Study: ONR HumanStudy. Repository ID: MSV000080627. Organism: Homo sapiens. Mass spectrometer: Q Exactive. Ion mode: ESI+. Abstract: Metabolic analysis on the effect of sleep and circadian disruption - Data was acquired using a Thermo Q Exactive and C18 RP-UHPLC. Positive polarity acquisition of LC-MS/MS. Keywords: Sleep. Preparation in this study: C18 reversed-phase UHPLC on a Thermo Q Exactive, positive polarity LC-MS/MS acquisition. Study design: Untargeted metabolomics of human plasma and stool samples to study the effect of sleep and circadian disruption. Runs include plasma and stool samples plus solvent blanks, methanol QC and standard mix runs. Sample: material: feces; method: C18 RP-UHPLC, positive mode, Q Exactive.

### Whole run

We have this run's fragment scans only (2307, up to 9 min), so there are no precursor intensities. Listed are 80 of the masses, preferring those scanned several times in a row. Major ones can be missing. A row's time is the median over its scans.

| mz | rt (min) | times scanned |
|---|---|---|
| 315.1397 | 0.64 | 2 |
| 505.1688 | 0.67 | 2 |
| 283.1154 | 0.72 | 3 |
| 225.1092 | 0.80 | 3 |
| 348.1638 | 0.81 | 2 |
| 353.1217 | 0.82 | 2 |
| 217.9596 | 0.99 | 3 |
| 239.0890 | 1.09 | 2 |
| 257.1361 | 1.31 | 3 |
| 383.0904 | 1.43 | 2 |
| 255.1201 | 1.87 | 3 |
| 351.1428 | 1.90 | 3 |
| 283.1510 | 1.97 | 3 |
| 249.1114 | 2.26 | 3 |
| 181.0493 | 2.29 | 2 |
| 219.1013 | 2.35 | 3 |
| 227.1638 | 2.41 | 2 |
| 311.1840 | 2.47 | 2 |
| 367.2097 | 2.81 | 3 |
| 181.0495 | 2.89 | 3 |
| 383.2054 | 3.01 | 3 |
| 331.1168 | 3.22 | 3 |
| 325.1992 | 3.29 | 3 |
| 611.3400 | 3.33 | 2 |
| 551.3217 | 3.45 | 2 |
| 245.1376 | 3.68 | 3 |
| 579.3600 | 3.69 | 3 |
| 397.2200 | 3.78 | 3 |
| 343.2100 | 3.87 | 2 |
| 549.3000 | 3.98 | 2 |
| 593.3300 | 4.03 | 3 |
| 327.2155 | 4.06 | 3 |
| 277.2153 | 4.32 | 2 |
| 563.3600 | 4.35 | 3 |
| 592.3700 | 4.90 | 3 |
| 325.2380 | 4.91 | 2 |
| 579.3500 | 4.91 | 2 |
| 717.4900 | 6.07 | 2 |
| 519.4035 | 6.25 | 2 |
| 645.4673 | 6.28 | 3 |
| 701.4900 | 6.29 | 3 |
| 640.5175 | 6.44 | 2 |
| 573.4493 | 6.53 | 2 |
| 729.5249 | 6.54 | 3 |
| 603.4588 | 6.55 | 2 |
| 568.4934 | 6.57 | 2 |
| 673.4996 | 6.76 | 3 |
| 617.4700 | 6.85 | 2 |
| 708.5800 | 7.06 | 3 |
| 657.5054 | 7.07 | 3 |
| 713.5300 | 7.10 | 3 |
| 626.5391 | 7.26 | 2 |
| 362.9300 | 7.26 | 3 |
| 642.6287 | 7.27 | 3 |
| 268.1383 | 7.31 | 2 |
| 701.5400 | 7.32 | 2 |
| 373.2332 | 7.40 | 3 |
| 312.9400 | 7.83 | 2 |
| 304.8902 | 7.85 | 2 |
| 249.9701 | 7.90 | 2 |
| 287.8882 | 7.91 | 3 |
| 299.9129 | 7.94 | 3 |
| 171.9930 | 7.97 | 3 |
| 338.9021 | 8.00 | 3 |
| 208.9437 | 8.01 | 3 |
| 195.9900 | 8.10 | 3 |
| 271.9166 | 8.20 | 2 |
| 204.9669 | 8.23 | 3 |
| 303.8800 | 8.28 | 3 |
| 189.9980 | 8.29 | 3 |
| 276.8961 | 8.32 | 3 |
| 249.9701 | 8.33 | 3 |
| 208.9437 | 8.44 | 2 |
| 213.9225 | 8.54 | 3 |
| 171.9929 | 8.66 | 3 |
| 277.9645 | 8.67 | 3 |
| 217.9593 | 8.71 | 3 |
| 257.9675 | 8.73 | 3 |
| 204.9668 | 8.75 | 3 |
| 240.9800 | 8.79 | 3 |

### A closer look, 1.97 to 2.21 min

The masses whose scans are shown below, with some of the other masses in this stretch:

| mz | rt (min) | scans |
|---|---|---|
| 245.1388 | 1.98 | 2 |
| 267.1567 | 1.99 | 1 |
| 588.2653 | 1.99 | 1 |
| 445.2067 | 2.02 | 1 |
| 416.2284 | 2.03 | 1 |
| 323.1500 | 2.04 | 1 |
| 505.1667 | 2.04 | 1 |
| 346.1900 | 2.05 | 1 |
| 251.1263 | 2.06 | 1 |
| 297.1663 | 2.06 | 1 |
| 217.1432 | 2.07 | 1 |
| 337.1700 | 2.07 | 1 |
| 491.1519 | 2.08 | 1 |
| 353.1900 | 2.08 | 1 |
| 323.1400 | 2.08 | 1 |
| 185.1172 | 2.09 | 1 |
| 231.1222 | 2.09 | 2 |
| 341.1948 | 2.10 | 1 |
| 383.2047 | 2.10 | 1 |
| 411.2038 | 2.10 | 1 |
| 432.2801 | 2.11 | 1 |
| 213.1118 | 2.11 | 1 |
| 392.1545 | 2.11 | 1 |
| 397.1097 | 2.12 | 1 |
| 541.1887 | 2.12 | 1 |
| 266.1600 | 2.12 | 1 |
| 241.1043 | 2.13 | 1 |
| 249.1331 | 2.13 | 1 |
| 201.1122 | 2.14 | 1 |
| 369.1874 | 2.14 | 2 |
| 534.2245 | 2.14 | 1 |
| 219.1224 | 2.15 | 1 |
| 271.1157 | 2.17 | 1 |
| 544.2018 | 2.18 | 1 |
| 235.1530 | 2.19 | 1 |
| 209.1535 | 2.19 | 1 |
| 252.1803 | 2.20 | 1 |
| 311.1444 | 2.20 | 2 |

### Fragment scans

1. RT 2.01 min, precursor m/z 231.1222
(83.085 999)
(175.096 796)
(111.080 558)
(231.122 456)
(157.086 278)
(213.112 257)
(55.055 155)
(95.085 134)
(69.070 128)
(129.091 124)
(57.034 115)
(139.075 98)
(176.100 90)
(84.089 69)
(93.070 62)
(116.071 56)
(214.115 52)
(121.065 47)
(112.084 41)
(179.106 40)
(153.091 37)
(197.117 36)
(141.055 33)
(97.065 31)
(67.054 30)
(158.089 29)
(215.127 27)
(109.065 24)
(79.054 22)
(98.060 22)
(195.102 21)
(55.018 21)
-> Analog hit: Suberyl glycine | O=C(O)CCCCCCC(=O)NCC(=O)O | [M+H]+ | delta -0.9952 | +CH -N. That gives C11H18O5 ([M+H]+). Treat the relationship as a lead only.
Assigned peaks:
- 231.122 C11H19O5+ (precursor)
- 213.112 C11H17O4+
- 195.102 C11H15O3+
- 175.096 C8H15O4+
- 157.086 C8H13O3+
- 139.075 C8H11O2+
- 129.091 C7H13O2+
- 121.065 C8H9O+
- 111.080 C7H11O+
- 97.065 C6H9O+
- 95.085 C7H11+
- 93.070 C7H9+
- 83.085 C6H11+
- 79.054 C6H7+
- 69.070 C5H9+
- 67.054 C5H7+
- 55.055 C4H7+
- 55.018 C3H3O+

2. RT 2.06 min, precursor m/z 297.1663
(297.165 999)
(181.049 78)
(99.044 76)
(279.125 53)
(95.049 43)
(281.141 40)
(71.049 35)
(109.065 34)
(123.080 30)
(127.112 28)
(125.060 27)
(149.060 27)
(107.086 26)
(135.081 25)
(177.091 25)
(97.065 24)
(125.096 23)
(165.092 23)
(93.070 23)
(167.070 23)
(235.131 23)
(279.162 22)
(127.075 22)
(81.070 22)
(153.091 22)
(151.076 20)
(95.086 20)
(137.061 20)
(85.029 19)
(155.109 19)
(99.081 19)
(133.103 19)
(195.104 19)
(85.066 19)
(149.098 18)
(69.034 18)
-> Small ions: 107.086 C8H11+, 99.081 C6H11O+, 95.086 C7H11+, 93.070 C7H9+, 85.066 C5H9O+, 85.029 C4H5O2+, 81.070 C6H9+, 69.034 C4H5O+.

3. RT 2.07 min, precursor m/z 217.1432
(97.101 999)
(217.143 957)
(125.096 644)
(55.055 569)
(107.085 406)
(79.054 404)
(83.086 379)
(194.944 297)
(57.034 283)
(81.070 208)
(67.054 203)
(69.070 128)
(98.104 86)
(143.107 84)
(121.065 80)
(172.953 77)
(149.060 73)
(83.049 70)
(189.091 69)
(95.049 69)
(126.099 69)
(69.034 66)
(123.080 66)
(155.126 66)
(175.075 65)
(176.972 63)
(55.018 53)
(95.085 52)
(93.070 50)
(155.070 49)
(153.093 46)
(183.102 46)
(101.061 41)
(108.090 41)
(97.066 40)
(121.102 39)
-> Tentatively the lipid MG 8:0;O (C11H22O5, [M+H-H2O]+). Estimated probability 0.76.
Assigned peaks:
- 217.143 C11H21O4+ (precursor)
- 183.102 C10H15O3+
- 155.070 C8H11O3+
- 143.107 C8H15O2+
- 121.065 C8H9O+
- 107.085 C8H11+
- 101.061 C5H9O2+
- 97.101 C7H13+
- 95.085 C7H11+
- 95.049 C6H7O+
- 93.070 C7H9+
- 83.086 C6H11+
- 83.049 C5H7O+
- 81.070 C6H9+
- 79.054 C6H7+
- 69.070 C5H9+
- 69.034 C4H5O+
- 67.054 C5H7+
- 57.034 C3H5O+
- 55.055 C4H7+
- 55.018 C3H3O+

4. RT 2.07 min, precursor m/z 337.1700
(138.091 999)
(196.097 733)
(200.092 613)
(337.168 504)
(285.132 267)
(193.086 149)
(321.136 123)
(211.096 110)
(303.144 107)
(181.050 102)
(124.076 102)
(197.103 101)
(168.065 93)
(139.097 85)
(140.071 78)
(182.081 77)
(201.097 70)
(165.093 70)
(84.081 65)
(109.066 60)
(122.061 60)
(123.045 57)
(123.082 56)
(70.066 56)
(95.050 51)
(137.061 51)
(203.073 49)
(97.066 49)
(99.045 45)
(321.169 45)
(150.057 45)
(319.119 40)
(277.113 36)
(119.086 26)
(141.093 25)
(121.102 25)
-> Small ions: 123.045 C7H7O2+, 109.066 C7H9O+, 95.050 C6H7O+, 84.081 C5H10N+, 70.066 C4H8N+.

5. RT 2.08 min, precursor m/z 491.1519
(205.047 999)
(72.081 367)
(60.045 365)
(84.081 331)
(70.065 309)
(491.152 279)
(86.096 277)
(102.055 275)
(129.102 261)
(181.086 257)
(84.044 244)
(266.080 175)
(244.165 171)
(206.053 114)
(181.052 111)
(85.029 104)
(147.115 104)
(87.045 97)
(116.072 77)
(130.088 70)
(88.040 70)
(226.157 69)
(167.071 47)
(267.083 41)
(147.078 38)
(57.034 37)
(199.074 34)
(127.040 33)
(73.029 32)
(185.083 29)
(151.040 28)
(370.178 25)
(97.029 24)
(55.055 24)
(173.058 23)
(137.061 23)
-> Small ions: 130.088 C6H12NO2+, 102.055 C4H8NO2+, 88.040 C3H6NO2+, 87.045 C4H7O2+, 86.096 C5H12N+, 85.029 C4H5O2+, 84.081 C5H10N+, 84.044 C4H6NO+, 72.081 C4H10N+, 70.065 C4H8N+, 60.045 C2H6NO+. Commonly read as 86.096 (leucine or isoleucine immonium), 84.081 (lysine or pipecolate immonium), 84.044 (glutamate or glutamine fragment), though other structures fit.

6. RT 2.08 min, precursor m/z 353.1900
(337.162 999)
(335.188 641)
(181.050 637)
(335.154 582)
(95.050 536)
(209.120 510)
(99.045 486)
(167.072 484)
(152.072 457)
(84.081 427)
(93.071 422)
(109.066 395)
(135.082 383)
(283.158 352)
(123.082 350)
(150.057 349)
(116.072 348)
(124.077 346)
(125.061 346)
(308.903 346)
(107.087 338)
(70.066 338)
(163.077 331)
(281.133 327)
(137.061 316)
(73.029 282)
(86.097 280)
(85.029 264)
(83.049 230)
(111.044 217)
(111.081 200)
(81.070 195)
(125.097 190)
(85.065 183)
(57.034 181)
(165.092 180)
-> Small ions: 125.061 C7H9O2+, 116.072 C5H10NO2+, 111.081 C7H11O+, 109.066 C7H9O+, 107.087 C8H11+, 99.045 C5H7O2+, 93.071 C7H9+, 86.097 C5H12N+, 85.029 C4H5O2+, 84.081 C5H10N+, 81.070 C6H9+, 73.029 C3H5O2+, 70.066 C4H8N+, 57.034 C3H5O+. Commonly read as 86.097 (leucine or isoleucine immonium), 84.081 (lysine or pipecolate immonium), 70.066 (proline immonium), though other structures fit.

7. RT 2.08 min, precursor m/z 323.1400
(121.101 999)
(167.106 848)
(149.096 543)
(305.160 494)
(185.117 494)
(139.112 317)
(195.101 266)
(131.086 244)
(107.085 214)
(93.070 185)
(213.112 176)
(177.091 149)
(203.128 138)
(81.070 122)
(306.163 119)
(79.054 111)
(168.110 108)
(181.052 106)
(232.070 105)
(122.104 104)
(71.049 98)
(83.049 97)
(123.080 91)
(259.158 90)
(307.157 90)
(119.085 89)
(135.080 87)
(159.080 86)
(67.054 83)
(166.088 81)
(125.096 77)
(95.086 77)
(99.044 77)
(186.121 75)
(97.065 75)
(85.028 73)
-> Small ions: 131.086 C10H11+, 119.085 C9H11+, 107.085 C8H11+, 95.086 C7H11+, 93.070 C7H9+, 85.028 C4H5O2+, 81.070 C6H9+, 79.054 C6H7+, 67.054 C5H7+.

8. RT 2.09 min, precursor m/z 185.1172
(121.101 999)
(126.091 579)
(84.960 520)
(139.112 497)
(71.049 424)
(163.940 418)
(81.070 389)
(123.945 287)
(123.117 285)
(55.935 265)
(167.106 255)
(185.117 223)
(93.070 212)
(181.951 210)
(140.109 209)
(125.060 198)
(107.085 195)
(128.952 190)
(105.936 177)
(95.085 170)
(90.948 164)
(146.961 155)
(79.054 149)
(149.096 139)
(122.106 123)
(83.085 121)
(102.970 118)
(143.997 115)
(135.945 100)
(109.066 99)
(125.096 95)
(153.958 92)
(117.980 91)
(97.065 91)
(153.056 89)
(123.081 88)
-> Likely formula C10H16O3 ([M+H]+, ion C10H17O3+). Estimated probability 0.81.
Assigned peaks:
- 185.117 C10H17O3+ (precursor)
- 167.106 C10H15O2+
- 139.112 C9H15O+
- 125.060 C7H9O2+
- 123.117 C9H15+
- 109.066 C7H9O+
- 107.085 C8H11+
- 97.065 C6H9O+
- 95.085 C7H11+
- 93.070 C7H9+
- 83.085 C6H11+
- 81.070 C6H9+
- 79.054 C6H7+
- 71.049 C4H7O+

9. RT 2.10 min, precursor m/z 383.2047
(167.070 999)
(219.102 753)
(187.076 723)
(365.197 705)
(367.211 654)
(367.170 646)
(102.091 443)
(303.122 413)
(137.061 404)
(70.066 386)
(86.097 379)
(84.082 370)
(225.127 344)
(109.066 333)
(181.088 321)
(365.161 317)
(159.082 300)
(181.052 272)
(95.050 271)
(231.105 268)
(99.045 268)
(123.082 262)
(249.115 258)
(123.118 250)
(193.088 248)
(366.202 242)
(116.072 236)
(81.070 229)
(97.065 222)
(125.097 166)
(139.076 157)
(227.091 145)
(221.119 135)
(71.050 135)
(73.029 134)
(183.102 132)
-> Precursor loses H2O to 365.197. Small ions: 123.118 C9H15+, 116.072 C5H10NO2+, 109.066 C7H9O+, 99.045 C5H7O2+, 86.097 C5H12N+, 84.082 C5H10N+, 81.070 C6H9+, 73.029 C3H5O2+, 70.066 C4H8N+. Commonly read as 86.097 (leucine or isoleucine immonium), 84.082 (lysine or pipecolate immonium), 70.066 (proline immonium), though other structures fit.

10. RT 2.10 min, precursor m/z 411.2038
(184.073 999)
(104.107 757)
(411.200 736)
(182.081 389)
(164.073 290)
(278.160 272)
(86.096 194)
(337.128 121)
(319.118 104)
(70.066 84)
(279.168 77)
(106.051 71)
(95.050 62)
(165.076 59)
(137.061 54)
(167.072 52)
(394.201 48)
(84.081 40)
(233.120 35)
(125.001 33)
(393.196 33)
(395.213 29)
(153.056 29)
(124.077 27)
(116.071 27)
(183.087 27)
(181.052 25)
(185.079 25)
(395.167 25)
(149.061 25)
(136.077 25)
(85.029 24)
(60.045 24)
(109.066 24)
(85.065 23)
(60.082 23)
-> Small ions: 104.107 C5H14NO+, 86.096 C5H12N+, 70.066 C4H8N+. Commonly read as 104.107 (choline), though other structures fit.

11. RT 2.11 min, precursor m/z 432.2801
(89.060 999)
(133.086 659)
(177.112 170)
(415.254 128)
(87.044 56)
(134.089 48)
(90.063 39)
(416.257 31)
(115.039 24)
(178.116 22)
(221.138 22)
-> [M+NH4]+ of C18H38O10, probably Nonaethylene glycol, OCCOCCOCCOCCOCCOCCOCCOCCOCCO. Estimated probability 0.88. Likely class: Organooxygen compounds.
Assigned peaks:
- 415.254 C18H39O10+
- 177.112 C8H17O4+
- 133.086 C6H13O3+
- 89.060 C4H9O2+
- 87.044 C4H7O2+
Structure candidates for C18H38O10 [M+NH4]+, most likely first:
- Nonaethylene glycol, OCCOCCOCCOCCOCCOCCOCCOCCOCCO: 88%
- not listed: 12%

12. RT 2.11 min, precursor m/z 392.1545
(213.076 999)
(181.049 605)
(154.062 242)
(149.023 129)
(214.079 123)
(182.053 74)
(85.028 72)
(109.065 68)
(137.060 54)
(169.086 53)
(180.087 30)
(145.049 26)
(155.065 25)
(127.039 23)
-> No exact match. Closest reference: [3,4,5-trihydroxy-6-(hydroxymethyl)oxan-2-yl] 3-hydroxy-4,5-dimethoxybenzoate, COc1cc(C(=O)OC2OC(CO)C(O)C(O)C2O)cc(O)c1OC ([M+NH4]+ 378.1395), shifted by +14.0157 (+CH2). Likely C16H22O10, observed as [M+NH4]+. Likely change: one more CH2 (methylated form or homolog). The formula is firmer than the structure.
Assigned peaks:
- 213.076 C10H13O5+
- 181.049 C9H9O4+
- 169.086 C9H13O3+
- 149.023 C8H5O3+
- 137.060 C8H9O2+
- 127.039 C6H7O3+
- 109.065 C7H9O+
- 85.028 C4H5O2+

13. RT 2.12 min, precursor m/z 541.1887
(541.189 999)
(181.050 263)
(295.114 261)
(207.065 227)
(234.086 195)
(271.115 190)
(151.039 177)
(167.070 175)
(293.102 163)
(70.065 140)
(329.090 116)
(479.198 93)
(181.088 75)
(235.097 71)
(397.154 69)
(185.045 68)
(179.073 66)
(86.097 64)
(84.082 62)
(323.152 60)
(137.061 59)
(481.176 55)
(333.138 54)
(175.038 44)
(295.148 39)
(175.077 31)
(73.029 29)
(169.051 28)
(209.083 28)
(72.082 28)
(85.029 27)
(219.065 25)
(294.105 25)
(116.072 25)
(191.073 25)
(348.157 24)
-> Small ions: 116.072 C5H10NO2+, 86.097 C5H12N+, 85.029 C4H5O2+, 84.082 C5H10N+, 73.029 C3H5O2+, 72.082 C4H10N+, 70.065 C4H8N+. Commonly read as 86.097 (leucine or isoleucine immonium), 84.082 (lysine or pipecolate immonium), 70.065 (proline immonium), though other structures fit.

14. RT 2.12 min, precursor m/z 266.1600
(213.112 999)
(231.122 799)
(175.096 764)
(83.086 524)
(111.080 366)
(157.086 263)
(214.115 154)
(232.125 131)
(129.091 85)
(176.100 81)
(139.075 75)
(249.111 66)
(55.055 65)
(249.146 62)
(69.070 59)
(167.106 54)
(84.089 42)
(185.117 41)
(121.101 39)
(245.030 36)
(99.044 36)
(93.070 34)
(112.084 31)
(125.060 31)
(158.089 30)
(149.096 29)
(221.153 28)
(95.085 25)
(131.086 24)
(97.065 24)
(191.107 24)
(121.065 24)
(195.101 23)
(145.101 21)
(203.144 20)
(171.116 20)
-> Tentatively the lipid MG 8:1;O2 (C11H20O6, [M+NH4]+). Estimated probability 0.79.
Assigned peaks:
- 231.122 C11H19O5+
- 213.112 C11H17O4+
- 185.117 C10H17O3+
- 175.096 C8H15O4+
- 167.106 C10H15O2+
- 157.086 C8H13O3+
- 139.075 C8H11O2+
- 129.091 C7H13O2+
- 111.080 C7H11O+
- 83.086 C6H11+
- 69.070 C5H9+
- 55.055 C4H7+

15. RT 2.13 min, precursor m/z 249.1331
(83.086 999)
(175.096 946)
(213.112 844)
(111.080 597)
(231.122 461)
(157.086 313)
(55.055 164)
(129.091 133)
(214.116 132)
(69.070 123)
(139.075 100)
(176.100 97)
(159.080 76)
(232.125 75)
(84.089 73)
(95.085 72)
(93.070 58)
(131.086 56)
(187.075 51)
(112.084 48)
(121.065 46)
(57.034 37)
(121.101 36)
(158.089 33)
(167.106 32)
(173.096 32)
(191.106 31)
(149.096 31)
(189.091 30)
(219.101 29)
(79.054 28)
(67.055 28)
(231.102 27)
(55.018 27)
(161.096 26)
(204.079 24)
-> Appears at about the same time as scan 14, and together they fit one molecule, C11H20O6, as [M+NH4]+ there and [M+H]+ here. Tentatively the lipid MG 8:1;O2 (C11H20O6, [M+H]+). Estimated probability 0.56.
Assigned peaks:
- 231.122 C11H19O5+
- 213.112 C11H17O4+
- 175.096 C8H15O4+
- 159.080 C11H11O+
- 157.086 C8H13O3+
- 139.075 C8H11O2+
- 131.086 C10H11+
- 129.091 C7H13O2+
- 121.065 C8H9O+
- 111.080 C7H11O+
- 95.085 C7H11+
- 93.070 C7H9+
- 83.086 C6H11+
- 69.070 C5H9+
- 55.055 C4H7+

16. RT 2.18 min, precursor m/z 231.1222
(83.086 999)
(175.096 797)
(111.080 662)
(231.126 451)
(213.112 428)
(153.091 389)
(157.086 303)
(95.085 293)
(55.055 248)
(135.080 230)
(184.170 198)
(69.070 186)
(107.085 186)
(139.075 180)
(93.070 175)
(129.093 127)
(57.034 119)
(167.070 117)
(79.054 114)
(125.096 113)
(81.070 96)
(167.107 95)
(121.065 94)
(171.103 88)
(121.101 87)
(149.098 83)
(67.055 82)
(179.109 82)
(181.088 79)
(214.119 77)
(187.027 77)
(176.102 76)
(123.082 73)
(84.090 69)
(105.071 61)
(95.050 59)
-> Appears at about the same time as scan 14, and together they fit one molecule, C11H20O6, as [M+NH4]+ there and [M+H-H2O]+ here. That would make the ion C11H19O5+.
Assigned peaks:
- 213.112 C11H17O4+
- 175.096 C8H15O4+
- 171.103 C9H15O3+
- 167.107 C10H15O2+
- 167.070 C9H11O3+
- 157.086 C8H13O3+
- 153.091 C9H13O2+
- 139.075 C8H11O2+
- 135.080 C9H11O+
- 121.065 C8H9O+
- 111.080 C7H11O+
- 107.085 C8H11+
- 105.071 C8H9+
- 95.085 C7H11+
- 95.050 C6H7O+
- 93.070 C7H9+
- 83.086 C6H11+
- 81.070 C6H9+
- 79.054 C6H7+
- 69.070 C5H9+
- 67.055 C5H7+
- 57.034 C3H5O+
- 55.055 C4H7+

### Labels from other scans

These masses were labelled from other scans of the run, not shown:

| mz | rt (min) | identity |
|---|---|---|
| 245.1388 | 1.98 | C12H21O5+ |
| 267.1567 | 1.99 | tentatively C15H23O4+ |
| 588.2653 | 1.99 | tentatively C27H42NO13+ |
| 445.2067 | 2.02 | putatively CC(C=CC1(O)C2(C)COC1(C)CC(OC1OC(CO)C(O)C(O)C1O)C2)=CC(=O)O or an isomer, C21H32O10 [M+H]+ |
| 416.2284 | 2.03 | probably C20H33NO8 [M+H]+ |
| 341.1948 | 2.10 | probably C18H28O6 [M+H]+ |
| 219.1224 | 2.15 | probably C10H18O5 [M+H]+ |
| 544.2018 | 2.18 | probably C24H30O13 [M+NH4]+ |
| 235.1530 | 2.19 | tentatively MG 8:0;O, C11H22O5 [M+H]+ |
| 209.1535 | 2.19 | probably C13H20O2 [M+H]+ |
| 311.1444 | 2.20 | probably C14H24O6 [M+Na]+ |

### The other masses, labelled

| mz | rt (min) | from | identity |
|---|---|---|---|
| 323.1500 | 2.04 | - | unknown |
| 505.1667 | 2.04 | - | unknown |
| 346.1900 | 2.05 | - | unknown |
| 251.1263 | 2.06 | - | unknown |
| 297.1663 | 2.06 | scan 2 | unknown |
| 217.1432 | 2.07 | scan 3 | tentatively MG 8:0;O, C11H22O5 [M+H-H2O]+ |
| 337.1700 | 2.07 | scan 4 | unknown |
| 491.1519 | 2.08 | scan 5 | unknown |
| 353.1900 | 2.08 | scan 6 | unknown |
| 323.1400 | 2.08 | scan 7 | unknown |
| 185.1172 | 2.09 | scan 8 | probably C10H16O3 [M+H]+ |
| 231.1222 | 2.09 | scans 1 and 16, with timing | probably [M+H-H2O]+ of the molecule that gives 249.1331 (tentatively MG 8:1;O2) |
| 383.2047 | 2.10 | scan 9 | unknown |
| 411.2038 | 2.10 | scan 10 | unknown |
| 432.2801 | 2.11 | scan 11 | likely Nonaethylene glycol, C18H38O10 [M+NH4]+, usually a lab contaminant |
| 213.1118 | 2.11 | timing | probably [M+H-2H2O]+ of the molecule that gives 249.1331 (tentatively MG 8:1;O2) |
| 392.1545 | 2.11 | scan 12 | probably C16H22O10 [M+NH4]+ |
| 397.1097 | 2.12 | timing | probably [M+Na]+ of the molecule that gives 392.1545 (C16H22O10) |
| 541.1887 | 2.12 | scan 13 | unknown |
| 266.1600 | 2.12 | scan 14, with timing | probably [M+NH4]+ of the molecule that gives 249.1331 (tentatively MG 8:1;O2) |
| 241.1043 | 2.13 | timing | probably [M+Na]+ of the molecule that gives 219.1224 (C10H18O5) |
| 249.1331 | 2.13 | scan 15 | tentatively MG 8:1;O2, C11H20O6 [M+H]+ |
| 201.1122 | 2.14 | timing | probably [M+H-H2O]+ of the molecule that gives 219.1224 (C10H18O5) |
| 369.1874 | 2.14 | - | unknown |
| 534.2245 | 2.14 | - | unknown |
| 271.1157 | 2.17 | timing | probably [M+Na]+ of the molecule that gives 249.1331 (tentatively MG 8:1;O2) |
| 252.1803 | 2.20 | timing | probably [M+NH4]+ of the molecule that gives 235.1530 (tentatively MG 8:0;O) |

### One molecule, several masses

- At 2.11 min, 2 masses probably come from one molecule, C16H22O10: 392.1545 [M+NH4]+ and 397.1097 [M+Na]+.
- At 2.13 min, 5 masses probably come from one molecule, tentatively MG 8:1;O2 (C11H20O6): 249.1331 [M+H]+, 271.1157 [M+Na]+, 266.1600 [M+NH4]+, 231.1222 [M+H-H2O]+ and 213.1118 [M+H-2H2O]+.
- At 2.15 min, 3 masses probably come from one molecule, C10H18O5: 219.1224 [M+H]+, 241.1043 [M+Na]+ and 201.1122 [M+H-H2O]+.
- At 2.19 min, 2 masses probably come from one molecule, tentatively MG 8:0;O (C11H22O5): 235.1530 [M+H]+ and 252.1803 [M+NH4]+.